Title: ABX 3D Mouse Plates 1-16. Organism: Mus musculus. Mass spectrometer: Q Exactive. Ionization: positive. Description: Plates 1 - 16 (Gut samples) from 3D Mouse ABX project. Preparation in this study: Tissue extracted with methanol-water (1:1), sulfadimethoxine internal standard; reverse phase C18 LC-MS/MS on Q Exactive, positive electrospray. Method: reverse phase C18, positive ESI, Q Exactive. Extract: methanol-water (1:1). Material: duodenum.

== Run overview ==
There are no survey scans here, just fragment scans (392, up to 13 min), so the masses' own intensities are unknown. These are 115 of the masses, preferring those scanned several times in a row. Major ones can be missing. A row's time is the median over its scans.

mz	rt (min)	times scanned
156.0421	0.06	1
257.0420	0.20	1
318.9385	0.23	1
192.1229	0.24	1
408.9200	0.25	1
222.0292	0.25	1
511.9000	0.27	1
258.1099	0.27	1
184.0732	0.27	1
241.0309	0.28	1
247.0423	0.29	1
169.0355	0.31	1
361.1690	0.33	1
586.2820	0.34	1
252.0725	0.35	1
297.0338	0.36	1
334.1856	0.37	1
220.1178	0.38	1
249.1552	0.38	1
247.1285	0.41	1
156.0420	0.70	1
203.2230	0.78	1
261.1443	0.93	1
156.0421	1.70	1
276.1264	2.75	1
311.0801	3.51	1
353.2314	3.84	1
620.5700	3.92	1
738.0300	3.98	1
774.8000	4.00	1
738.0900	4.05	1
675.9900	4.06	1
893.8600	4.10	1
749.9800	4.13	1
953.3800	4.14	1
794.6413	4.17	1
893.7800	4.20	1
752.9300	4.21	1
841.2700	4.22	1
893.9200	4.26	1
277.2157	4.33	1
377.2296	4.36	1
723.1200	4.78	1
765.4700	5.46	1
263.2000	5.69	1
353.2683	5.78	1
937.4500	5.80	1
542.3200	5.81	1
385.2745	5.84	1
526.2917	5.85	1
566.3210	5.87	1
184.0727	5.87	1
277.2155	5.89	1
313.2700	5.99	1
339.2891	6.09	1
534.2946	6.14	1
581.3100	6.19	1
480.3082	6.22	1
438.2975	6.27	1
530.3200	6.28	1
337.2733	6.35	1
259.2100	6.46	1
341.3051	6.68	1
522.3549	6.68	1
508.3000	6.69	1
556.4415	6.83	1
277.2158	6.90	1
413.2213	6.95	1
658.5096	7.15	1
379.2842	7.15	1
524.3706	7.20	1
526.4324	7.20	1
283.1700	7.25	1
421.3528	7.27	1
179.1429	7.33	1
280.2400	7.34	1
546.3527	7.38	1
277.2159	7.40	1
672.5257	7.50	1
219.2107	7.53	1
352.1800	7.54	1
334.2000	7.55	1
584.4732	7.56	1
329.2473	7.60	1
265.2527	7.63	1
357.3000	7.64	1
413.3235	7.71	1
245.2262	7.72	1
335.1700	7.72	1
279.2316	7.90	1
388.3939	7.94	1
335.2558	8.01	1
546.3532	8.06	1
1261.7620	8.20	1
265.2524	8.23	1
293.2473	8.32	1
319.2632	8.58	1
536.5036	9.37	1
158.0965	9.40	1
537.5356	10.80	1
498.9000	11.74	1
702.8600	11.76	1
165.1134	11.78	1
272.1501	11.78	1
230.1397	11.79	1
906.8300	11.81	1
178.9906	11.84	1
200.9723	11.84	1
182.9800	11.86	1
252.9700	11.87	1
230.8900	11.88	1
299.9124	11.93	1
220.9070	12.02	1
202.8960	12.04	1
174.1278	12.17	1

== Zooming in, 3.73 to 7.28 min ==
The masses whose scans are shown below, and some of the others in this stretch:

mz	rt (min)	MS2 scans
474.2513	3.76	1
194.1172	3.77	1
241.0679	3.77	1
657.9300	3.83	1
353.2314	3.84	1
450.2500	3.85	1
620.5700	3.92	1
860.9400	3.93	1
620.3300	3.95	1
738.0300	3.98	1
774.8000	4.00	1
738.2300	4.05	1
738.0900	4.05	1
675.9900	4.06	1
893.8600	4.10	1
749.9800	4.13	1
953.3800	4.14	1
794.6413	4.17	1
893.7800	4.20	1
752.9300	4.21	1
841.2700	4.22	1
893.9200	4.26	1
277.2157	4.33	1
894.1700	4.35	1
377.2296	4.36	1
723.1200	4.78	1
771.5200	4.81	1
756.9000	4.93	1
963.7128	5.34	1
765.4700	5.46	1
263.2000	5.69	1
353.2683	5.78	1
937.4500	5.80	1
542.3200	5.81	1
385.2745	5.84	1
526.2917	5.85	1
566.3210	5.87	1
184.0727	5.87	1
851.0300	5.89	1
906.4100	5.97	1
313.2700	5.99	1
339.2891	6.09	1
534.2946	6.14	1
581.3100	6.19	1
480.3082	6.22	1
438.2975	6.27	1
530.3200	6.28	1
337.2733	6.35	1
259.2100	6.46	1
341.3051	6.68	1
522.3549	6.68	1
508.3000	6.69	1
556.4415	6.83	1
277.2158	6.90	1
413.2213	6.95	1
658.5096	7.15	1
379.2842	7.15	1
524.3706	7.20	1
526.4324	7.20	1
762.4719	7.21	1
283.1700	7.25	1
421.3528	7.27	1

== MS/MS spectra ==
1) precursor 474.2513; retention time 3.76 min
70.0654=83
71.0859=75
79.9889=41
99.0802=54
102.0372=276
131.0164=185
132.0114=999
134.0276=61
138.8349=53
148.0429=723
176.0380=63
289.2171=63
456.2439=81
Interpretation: C23H40NO7S+; most likely C23H39NO7S as [M+H]+. No structure assigned. This scan alone may not settle the call. Confidence 0.77.
Assigned peaks: 70.0654 = C4H8N+; 71.0859 = C5H11+; 99.0802 = C6H11O+; 102.0372 = C4H8NS+; 131.0164 = C5H7O2S+; 132.0114 = C4H6NO2S+; 134.0276 = C4H8NO2S+; 148.0429 = C5H10NO2S+; 176.0380 = C6H10NO3S+; 289.2171 = C19H29O2+ loss of C4H11NO5S

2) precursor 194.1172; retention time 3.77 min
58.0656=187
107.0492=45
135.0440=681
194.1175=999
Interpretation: Tentatively (4-carboxyphenyl)methyl-trimethylazanium, C[N+](C)(C)Cc1ccc(C(=O)O)cc1 (C11H16NO2, [M]+). Confidence 0.58.
Possible structures for C11H16NO2 [M]+ (probability): (4-carboxyphenyl)methyl-trimethylazanium, C[N+](C)(C)Cc1ccc(C(=O)O)cc1 (0.58); (3-carboxyphenyl)methyl-trimethylazanium, C[N+](C)(C)Cc1cccc(C(=O)O)c1 (0.06); something else (0.36)
Assigned peaks: 58.0656 = C3H8N+ loss of C8H8O2; 107.0492 = C7H7O+ loss of C4H9NO; 135.0440 = C8H7O2+ loss of C3H9N; 194.1175 = precursor

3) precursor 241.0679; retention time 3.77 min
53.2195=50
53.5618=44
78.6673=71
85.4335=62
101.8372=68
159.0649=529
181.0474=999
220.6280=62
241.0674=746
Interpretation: Tentatively triacetin, CC(=O)OCC(COC(C)=O)OC(C)=O (C9H14O6, [M+Na]+). Confidence 0.69. Likely class: Glycerolipids.
Possible structures for C9H14O6 [M+Na]+ (probability): triacetin, CC(=O)OCC(COC(C)=O)OC(C)=O (0.69); something else (0.31)
Assigned peaks: 159.0649 = C7H11O4+ loss of C2H3NaO2; 181.0474 = C7H10NaO4+ loss of C2H4O2; 241.0674 = precursor

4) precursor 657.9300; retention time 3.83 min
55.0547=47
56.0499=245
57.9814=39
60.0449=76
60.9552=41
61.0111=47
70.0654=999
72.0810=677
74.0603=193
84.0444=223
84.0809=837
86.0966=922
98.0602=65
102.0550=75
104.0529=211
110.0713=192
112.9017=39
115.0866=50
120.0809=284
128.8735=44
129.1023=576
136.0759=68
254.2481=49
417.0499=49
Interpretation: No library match. Formula: undetermined. Small ions: 136.0759 C8H10NO+, 129.1023 C6H13N2O+, 120.0809 C8H10N+, 110.0713 C5H8N3+, 102.0550 C4H8NO2+, 98.0602 C5H8NO+, 86.0966 C5H12N+, 84.0809 C5H10N+, 84.0444 C4H6NO+, 74.0603 C3H8NO+, 72.0810 C4H10N+, 70.0654 C4H8N+, 60.0449 C2H6NO+, 56.0499 C3H6N+. Possible markers: 120.0809 (phenylalanine immonium), 110.0713 (histidine immonium), 86.0966 (leucine or isoleucine immonium).

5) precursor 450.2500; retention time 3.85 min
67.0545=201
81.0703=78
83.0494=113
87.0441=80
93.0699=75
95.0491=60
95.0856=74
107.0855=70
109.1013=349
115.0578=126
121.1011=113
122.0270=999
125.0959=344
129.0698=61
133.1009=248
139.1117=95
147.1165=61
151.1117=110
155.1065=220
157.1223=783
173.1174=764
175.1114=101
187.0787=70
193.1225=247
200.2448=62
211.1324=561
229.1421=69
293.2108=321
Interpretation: C21H40NO7S+; most likely C21H39NO7S as [M+H]+. No structure assigned. Confidence 0.83.
Assigned peaks: 67.0545 = C5H7+; 81.0703 = C6H9+; 83.0494 = C5H7O+; 87.0441 = C4H7O2+; 93.0699 = C7H9+; 95.0491 = C6H7O+; 95.0856 = C7H11+; 107.0855 = C8H11+; 109.1013 = C8H13+; 115.0578 = C6H11S+; 121.1011 = C9H13+; 122.0270 = C3H8NO2S+; 125.0959 = C8H13O+; 129.0698 = C10H9+; 133.1009 = C10H13+; 139.1117 = C9H15O+; 147.1165 = C11H15+; 151.1117 = C10H15O+; 155.1065 = C9H15O2+; 157.1223 = C9H17O2+; 173.1174 = C9H17O3+; 175.1114 = C12H15O+; 187.0787 = C9H15O2S+; 193.1225 = C12H17O2+; 211.1324 = C12H19O3+; 293.2108 = C18H29O3+

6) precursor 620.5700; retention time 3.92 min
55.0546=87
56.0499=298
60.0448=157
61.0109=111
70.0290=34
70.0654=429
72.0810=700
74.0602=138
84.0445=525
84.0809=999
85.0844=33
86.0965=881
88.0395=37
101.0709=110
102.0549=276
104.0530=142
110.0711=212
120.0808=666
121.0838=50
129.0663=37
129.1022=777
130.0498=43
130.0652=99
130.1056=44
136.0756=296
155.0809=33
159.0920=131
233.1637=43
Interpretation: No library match. Formula: undetermined. Small ions: 159.0920 C10H11N2+, 136.0756 C8H10NO+, 130.0652 C9H8N+, 129.1022 C6H13N2O+, 120.0808 C8H10N+, 110.0711 C5H8N3+, 102.0549 C4H8NO2+, 101.0709 C4H9N2O+, 86.0965 C5H12N+, 84.0809 C5H10N+, 84.0445 C4H6NO+, 74.0602 C3H8NO+, 72.0810 C4H10N+, 70.0654 C4H8N+, 60.0448 C2H6NO+, 56.0499 C3H6N+, 55.0546 C4H7+. Possible markers: 136.0756 (tyrosine immonium), 120.0808 (phenylalanine immonium), 110.0711 (histidine immonium).

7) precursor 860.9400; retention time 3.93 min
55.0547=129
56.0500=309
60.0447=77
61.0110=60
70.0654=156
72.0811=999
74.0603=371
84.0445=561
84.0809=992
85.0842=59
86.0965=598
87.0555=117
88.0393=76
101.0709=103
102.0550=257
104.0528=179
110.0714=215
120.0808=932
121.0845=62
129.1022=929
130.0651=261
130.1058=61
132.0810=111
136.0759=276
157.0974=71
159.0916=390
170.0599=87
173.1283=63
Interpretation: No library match. Formula: undetermined. Small ions: 173.1283 C8H17N2O2+, 159.0916 C10H11N2+, 157.0974 C7H13N2O2+, 136.0759 C8H10NO+, 132.0810 C9H10N+, 130.0651 C9H8N+, 129.1022 C6H13N2O+, 120.0808 C8H10N+, 110.0714 C5H8N3+, 102.0550 C4H8NO2+, 101.0709 C4H9N2O+, 88.0393 C3H6NO2+, 87.0555 C3H7N2O+, 86.0965 C5H12N+, 84.0809 C5H10N+, 84.0445 C4H6NO+, 74.0603 C3H8NO+, 72.0811 C4H10N+, 70.0654 C4H8N+, 60.0447 C2H6NO+, 56.0500 C3H6N+, 55.0547 C4H7+. Possible markers: 159.0916 (tryptophan immonium), 136.0759 (tyrosine immonium), 130.0651 (indole methylene).

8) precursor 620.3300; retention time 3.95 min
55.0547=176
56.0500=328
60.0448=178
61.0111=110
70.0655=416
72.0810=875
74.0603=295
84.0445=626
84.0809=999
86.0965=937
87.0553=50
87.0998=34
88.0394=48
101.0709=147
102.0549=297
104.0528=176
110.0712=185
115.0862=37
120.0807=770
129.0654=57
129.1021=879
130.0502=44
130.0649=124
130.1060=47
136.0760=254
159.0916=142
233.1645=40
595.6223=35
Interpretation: Best ion formula, uncertain: C35H46N3O7+. This scan alone may not settle the call. Confidence 0.55.
Assigned peaks: 55.0547 = C4H7+; 56.0500 = C3H6N+; 60.0448 = C2H6NO+; 70.0655 = C4H8N+; 72.0810 = C4H10N+; 74.0603 = C3H8NO+; 84.0445 = C4H6NO+; 84.0809 = C5H10N+; 86.0965 = C5H12N+; 87.0553 = C3H7N2O+; 88.0394 = C3H6NO2+; 101.0709 = C4H9N2O+; 102.0549 = C4H8NO2+; 110.0712 = C5H8N3+; 120.0807 = C8H10N+; 129.0654 = C5H9N2O2+; 129.1021 = C6H13N2O+; 130.0502 = C5H8NO3+; 130.0649 = C9H8N+; 136.0760 = C8H10NO+; 159.0916 = C10H11N2+; 233.1645 = C14H21N2O+

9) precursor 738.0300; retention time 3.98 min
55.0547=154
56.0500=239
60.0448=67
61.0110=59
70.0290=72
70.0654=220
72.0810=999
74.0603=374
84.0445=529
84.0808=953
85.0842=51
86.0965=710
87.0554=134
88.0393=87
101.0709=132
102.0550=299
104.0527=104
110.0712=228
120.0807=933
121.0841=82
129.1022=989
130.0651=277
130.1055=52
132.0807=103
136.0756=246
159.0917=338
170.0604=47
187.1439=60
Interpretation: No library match. Formula: undetermined. Small ions: 159.0917 C10H11N2+, 136.0756 C8H10NO+, 132.0807 C9H10N+, 130.0651 C9H8N+, 129.1022 C6H13N2O+, 120.0807 C8H10N+, 110.0712 C5H8N3+, 102.0550 C4H8NO2+, 101.0709 C4H9N2O+, 88.0393 C3H6NO2+, 87.0554 C3H7N2O+, 86.0965 C5H12N+, 84.0808 C5H10N+, 84.0445 C4H6NO+, 74.0603 C3H8NO+, 72.0810 C4H10N+, 70.0654 C4H8N+, 70.0290 C3H4NO+, 60.0448 C2H6NO+, 56.0500 C3H6N+, 55.0547 C4H7+. Possible markers: 159.0917 (tryptophan immonium), 136.0756 (tyrosine immonium), 130.0651 (indole methylene).

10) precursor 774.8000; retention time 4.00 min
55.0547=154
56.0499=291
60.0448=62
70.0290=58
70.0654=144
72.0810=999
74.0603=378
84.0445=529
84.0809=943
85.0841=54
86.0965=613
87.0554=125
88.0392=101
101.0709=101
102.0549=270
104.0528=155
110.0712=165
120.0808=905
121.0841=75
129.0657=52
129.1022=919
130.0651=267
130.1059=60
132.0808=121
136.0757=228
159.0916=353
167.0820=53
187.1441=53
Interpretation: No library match. Formula: undetermined. Small ions: 167.0820 C8H11N2O2+, 159.0916 C10H11N2+, 136.0757 C8H10NO+, 132.0808 C9H10N+, 130.0651 C9H8N+, 129.1022 C6H13N2O+, 129.0657 C5H9N2O2+, 120.0808 C8H10N+, 110.0712 C5H8N3+, 102.0549 C4H8NO2+, 101.0709 C4H9N2O+, 88.0392 C3H6NO2+, 87.0554 C3H7N2O+, 86.0965 C5H12N+, 84.0809 C5H10N+, 84.0445 C4H6NO+, 74.0603 C3H8NO+, 72.0810 C4H10N+, 70.0654 C4H8N+, 70.0290 C3H4NO+, 60.0448 C2H6NO+, 56.0499 C3H6N+, 55.0547 C4H7+. Possible markers: 159.0916 (tryptophan immonium), 136.0757 (tyrosine immonium), 130.0651 (indole methylene).

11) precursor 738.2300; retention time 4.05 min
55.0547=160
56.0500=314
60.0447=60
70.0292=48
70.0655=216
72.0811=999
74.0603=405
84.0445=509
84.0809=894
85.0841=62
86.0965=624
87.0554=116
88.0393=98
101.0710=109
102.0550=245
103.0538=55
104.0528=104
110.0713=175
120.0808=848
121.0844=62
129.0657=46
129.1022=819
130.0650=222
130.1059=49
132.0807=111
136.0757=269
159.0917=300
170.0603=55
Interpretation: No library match. Candidate ion formulas, none certain: C27H40N5O19+ 0.10. Small ions: 159.0917 C10H11N2+, 136.0757 C8H10NO+, 132.0807 C9H10N+, 130.0650 C9H8N+, 129.1022 C6H13N2O+, 120.0808 C8H10N+, 110.0713 C5H8N3+, 103.0538 C8H7+, 102.0550 C4H8NO2+, 101.0710 C4H9N2O+, 88.0393 C3H6NO2+, 87.0554 C3H7N2O+, 86.0965 C5H12N+, 84.0809 C5H10N+, 84.0445 C4H6NO+, 74.0603 C3H8NO+, 72.0811 C4H10N+, 70.0655 C4H8N+, 60.0447 C2H6NO+, 56.0500 C3H6N+, 55.0547 C4H7+. Possible markers: 159.0917 (tryptophan immonium), 136.0757 (tyrosine immonium), 130.0650 (indole methylene).

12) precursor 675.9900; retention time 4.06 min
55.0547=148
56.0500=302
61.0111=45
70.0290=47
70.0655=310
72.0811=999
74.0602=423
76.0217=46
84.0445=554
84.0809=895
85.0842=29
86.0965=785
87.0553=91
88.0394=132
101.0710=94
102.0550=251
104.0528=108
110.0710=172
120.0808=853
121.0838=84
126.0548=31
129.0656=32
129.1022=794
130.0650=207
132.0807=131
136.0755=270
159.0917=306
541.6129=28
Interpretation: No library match. Formula: undetermined. Small ions: 159.0917 C10H11N2+, 136.0755 C8H10NO+, 132.0807 C9H10N+, 130.0650 C9H8N+, 129.1022 C6H13N2O+, 120.0808 C8H10N+, 110.0710 C5H8N3+, 102.0550 C4H8NO2+, 101.0710 C4H9N2O+, 88.0394 C3H6NO2+, 87.0553 C3H7N2O+, 86.0965 C5H12N+, 84.0809 C5H10N+, 84.0445 C4H6NO+, 74.0602 C3H8NO+, 72.0811 C4H10N+, 70.0655 C4H8N+, 56.0500 C3H6N+, 55.0547 C4H7+. Possible markers: 159.0917 (tryptophan immonium), 136.0755 (tyrosine immonium), 130.0650 (indole methylene).

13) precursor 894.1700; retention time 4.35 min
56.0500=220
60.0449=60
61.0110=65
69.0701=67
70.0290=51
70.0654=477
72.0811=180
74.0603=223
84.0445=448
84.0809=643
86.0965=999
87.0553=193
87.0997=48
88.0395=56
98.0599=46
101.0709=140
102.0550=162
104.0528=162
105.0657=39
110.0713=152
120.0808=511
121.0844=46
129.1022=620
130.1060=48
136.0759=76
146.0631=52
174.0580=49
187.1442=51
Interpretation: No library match. Formula: undetermined. Small ions: 136.0759 C8H10NO+, 129.1022 C6H13N2O+, 120.0808 C8H10N+, 110.0713 C5H8N3+, 102.0550 C4H8NO2+, 101.0709 C4H9N2O+, 88.0395 C3H6NO2+, 87.0553 C3H7N2O+, 86.0965 C5H12N+, 84.0809 C5H10N+, 84.0445 C4H6NO+, 74.0603 C3H8NO+, 72.0811 C4H10N+, 70.0654 C4H8N+, 70.0290 C3H4NO+, 69.0701 C5H9+, 60.0449 C2H6NO+, 56.0500 C3H6N+. Possible markers: 120.0808 (phenylalanine immonium), 110.0713 (histidine immonium), 86.0965 (leucine or isoleucine immonium).

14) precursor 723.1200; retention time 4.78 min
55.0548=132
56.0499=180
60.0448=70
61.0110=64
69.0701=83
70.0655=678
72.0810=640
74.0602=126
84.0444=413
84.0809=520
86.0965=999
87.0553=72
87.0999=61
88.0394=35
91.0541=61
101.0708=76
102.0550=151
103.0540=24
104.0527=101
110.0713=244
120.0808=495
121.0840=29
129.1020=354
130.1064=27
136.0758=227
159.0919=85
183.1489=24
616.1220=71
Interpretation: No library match. Formula: undetermined. Small ions: 159.0919 C10H11N2+, 136.0758 C8H10NO+, 129.1020 C6H13N2O+, 120.0808 C8H10N+, 110.0713 C5H8N3+, 102.0550 C4H8NO2+, 101.0708 C4H9N2O+, 91.0541 C7H7+, 87.0553 C3H7N2O+, 86.0965 C5H12N+, 84.0809 C5H10N+, 84.0444 C4H6NO+, 74.0602 C3H8NO+, 72.0810 C4H10N+, 70.0655 C4H8N+, 69.0701 C5H9+, 60.0448 C2H6NO+, 56.0499 C3H6N+, 55.0548 C4H7+. Possible markers: 136.0758 (tyrosine immonium), 120.0808 (phenylalanine immonium), 110.0713 (histidine immonium).

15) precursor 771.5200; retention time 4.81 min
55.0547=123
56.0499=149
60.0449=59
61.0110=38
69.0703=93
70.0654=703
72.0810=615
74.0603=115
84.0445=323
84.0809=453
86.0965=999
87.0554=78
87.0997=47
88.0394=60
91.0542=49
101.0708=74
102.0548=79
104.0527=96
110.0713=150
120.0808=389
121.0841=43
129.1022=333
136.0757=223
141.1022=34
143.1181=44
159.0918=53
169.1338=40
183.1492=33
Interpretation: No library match. Formula: undetermined. Small ions: 159.0918 C10H11N2+, 136.0757 C8H10NO+, 129.1022 C6H13N2O+, 120.0808 C8H10N+, 110.0713 C5H8N3+, 102.0548 C4H8NO2+, 101.0708 C4H9N2O+, 88.0394 C3H6NO2+, 87.0554 C3H7N2O+, 86.0965 C5H12N+, 84.0809 C5H10N+, 84.0445 C4H6NO+, 74.0603 C3H8NO+, 72.0810 C4H10N+, 70.0654 C4H8N+, 69.0703 C5H9+, 60.0449 C2H6NO+, 56.0499 C3H6N+, 55.0547 C4H7+. Possible markers: 136.0757 (tyrosine immonium), 120.0808 (phenylalanine immonium), 110.0713 (histidine immonium).

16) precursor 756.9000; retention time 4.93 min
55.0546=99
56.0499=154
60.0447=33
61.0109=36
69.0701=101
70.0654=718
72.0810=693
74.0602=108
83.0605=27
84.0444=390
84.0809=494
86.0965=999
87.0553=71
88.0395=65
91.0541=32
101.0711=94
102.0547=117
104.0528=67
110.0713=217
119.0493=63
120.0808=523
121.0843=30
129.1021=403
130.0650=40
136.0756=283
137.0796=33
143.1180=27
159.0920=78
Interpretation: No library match. Formula: undetermined. Small ions: 159.0920 C10H11N2+, 136.0756 C8H10NO+, 129.1021 C6H13N2O+, 120.0808 C8H10N+, 110.0713 C5H8N3+, 102.0547 C4H8NO2+, 101.0711 C4H9N2O+, 88.0395 C3H6NO2+, 87.0553 C3H7N2O+, 86.0965 C5H12N+, 84.0809 C5H10N+, 84.0444 C4H6NO+, 74.0602 C3H8NO+, 72.0810 C4H10N+, 70.0654 C4H8N+, 69.0701 C5H9+, 56.0499 C3H6N+, 55.0546 C4H7+. Possible markers: 136.0756 (tyrosine immonium), 120.0808 (phenylalanine immonium), 110.0713 (histidine immonium).

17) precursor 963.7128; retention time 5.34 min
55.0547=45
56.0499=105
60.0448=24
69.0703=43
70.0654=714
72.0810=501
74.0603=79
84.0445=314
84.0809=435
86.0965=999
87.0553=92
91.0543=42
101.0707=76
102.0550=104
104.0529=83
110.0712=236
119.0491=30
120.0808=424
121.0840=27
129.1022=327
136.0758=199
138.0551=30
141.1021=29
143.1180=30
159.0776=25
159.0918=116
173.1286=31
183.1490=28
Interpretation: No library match. Formula: undetermined. Small ions: 159.0918 C10H11N2+, 136.0758 C8H10NO+, 129.1022 C6H13N2O+, 120.0808 C8H10N+, 110.0712 C5H8N3+, 102.0550 C4H8NO2+, 101.0707 C4H9N2O+, 87.0553 C3H7N2O+, 86.0965 C5H12N+, 84.0809 C5H10N+, 84.0445 C4H6NO+, 74.0603 C3H8NO+, 72.0810 C4H10N+, 70.0654 C4H8N+, 56.0499 C3H6N+. Possible markers: 136.0758 (tyrosine immonium), 120.0808 (phenylalanine immonium), 110.0712 (histidine immonium).

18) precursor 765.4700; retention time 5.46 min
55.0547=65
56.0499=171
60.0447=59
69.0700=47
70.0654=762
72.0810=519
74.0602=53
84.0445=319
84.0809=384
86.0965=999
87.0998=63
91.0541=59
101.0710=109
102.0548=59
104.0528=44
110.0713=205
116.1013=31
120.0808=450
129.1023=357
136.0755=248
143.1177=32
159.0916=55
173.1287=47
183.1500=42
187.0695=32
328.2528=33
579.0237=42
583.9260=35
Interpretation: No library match. Formula: undetermined. Small ions: 159.0916 C10H11N2+, 136.0755 C8H10NO+, 129.1023 C6H13N2O+, 120.0808 C8H10N+, 110.0713 C5H8N3+, 102.0548 C4H8NO2+, 101.0710 C4H9N2O+, 91.0541 C7H7+, 86.0965 C5H12N+, 84.0809 C5H10N+, 84.0445 C4H6NO+, 74.0602 C3H8NO+, 72.0810 C4H10N+, 70.0654 C4H8N+, 60.0447 C2H6NO+, 56.0499 C3H6N+, 55.0547 C4H7+. Possible markers: 136.0755 (tyrosine immonium), 120.0808 (phenylalanine immonium), 110.0713 (histidine immonium).

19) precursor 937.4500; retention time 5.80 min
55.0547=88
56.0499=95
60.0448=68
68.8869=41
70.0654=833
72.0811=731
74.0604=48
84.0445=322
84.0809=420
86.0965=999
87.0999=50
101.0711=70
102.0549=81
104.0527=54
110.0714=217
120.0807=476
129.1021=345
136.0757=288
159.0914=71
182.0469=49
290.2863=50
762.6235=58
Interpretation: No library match. Formula: undetermined. Small ions: 159.0914 C10H11N2+, 136.0757 C8H10NO+, 129.1021 C6H13N2O+, 120.0807 C8H10N+, 110.0714 C5H8N3+, 102.0549 C4H8NO2+, 101.0711 C4H9N2O+, 86.0965 C5H12N+, 84.0809 C5H10N+, 84.0445 C4H6NO+, 72.0811 C4H10N+, 70.0654 C4H8N+, 60.0448 C2H6NO+, 56.0499 C3H6N+, 55.0547 C4H7+. Possible markers: 136.0757 (tyrosine immonium), 120.0807 (phenylalanine immonium), 110.0714 (histidine immonium).

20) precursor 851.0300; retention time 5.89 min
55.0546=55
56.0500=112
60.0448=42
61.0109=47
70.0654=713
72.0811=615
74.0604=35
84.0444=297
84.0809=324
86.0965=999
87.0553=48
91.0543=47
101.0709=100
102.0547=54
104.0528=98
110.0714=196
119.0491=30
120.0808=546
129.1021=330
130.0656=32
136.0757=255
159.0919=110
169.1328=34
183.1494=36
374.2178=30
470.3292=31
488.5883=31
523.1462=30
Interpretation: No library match. Formula: undetermined. Small ions: 159.0919 C10H11N2+, 136.0757 C8H10NO+, 129.1021 C6H13N2O+, 120.0808 C8H10N+, 110.0714 C5H8N3+, 102.0547 C4H8NO2+, 101.0709 C4H9N2O+, 86.0965 C5H12N+, 84.0809 C5H10N+, 84.0444 C4H6NO+, 72.0811 C4H10N+, 70.0654 C4H8N+, 56.0500 C3H6N+, 55.0546 C4H7+. Possible markers: 136.0757 (tyrosine immonium), 120.0808 (phenylalanine immonium), 110.0714 (histidine immonium).

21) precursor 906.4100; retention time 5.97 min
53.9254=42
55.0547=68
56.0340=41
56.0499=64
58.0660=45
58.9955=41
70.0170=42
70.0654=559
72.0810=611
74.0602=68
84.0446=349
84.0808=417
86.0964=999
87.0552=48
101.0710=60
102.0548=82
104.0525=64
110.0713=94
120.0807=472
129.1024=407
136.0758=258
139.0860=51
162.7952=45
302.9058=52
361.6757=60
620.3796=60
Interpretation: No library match. Formula: undetermined. Small ions: 136.0758 C8H10NO+, 129.1024 C6H13N2O+, 120.0807 C8H10N+, 110.0713 C5H8N3+, 102.0548 C4H8NO2+, 101.0710 C4H9N2O+, 86.0964 C5H12N+, 84.0808 C5H10N+, 84.0446 C4H6NO+, 74.0602 C3H8NO+, 72.0810 C4H10N+, 70.0654 C4H8N+, 56.0499 C3H6N+, 55.0547 C4H7+. Possible markers: 136.0758 (tyrosine immonium), 120.0807 (phenylalanine immonium), 86.0964 (leucine or isoleucine immonium).

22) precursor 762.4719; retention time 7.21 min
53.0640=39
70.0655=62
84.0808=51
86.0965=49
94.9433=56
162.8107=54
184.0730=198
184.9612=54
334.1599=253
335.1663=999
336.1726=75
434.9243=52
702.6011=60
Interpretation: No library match. Formula: undetermined. Small ions: 84.0808 C5H10N+, 70.0655 C4H8N+.

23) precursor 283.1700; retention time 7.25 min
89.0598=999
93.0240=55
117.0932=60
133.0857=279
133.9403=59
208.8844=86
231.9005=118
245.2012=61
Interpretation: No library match. Formula: undetermined. Small ions: 133.0857 C6H13O3+, 89.0598 C4H9O2+. Possible markers: 133.0857 (polyethylene glycol unit), 89.0598 (polyethylene glycol unit).

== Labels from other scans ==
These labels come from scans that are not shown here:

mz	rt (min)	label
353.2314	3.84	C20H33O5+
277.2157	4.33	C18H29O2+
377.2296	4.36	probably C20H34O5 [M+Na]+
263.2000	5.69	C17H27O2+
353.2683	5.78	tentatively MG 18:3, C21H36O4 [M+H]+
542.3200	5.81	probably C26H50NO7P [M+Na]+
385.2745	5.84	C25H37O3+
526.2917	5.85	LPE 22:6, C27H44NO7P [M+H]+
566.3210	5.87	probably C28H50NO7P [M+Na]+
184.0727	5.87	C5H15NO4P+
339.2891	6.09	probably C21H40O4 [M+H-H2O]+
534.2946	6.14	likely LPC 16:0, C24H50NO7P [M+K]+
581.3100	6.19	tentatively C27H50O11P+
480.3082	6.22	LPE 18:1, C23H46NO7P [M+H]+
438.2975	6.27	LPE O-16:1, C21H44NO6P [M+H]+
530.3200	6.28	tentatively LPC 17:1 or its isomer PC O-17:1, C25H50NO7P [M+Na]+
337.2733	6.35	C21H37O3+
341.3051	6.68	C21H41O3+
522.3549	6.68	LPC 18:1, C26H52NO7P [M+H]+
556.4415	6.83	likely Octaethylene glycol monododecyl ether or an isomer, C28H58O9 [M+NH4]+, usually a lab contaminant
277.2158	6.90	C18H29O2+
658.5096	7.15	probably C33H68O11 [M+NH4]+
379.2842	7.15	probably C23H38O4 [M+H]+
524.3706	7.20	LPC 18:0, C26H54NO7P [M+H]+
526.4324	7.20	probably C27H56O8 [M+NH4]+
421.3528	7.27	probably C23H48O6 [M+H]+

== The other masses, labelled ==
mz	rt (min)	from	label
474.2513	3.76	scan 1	probably C23H39NO7S [M+H]+
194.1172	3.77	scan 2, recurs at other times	tentatively (4-carboxyphenyl)methyl-trimethylazanium, C11H16NO2 [M]+, usually a lab contaminant (perhaps background, or a peak's tail)
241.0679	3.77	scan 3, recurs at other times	tentatively triacetin, C9H14O6 [M+Na]+ (perhaps background, or a peak's tail)
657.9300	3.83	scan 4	unknown
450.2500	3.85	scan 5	probably C21H39NO7S [M+H]+
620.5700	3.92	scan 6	unknown
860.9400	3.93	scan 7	unknown
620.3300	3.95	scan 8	tentatively C35H46N3O7+
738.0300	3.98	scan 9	unknown
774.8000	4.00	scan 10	unknown
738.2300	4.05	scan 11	unknown
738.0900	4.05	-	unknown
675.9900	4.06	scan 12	unknown
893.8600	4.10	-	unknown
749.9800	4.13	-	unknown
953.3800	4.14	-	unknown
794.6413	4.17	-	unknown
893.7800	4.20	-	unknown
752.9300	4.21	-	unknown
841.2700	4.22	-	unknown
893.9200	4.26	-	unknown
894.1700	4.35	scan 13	unknown
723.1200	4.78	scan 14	unknown
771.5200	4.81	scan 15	unknown
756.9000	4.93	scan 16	unknown
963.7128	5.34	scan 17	unknown
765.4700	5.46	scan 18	unknown
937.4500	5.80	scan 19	unknown
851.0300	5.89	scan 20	unknown
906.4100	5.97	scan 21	unknown
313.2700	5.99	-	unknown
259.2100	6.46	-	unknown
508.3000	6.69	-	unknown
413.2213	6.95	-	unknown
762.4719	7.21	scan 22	unknown
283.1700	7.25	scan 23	unknown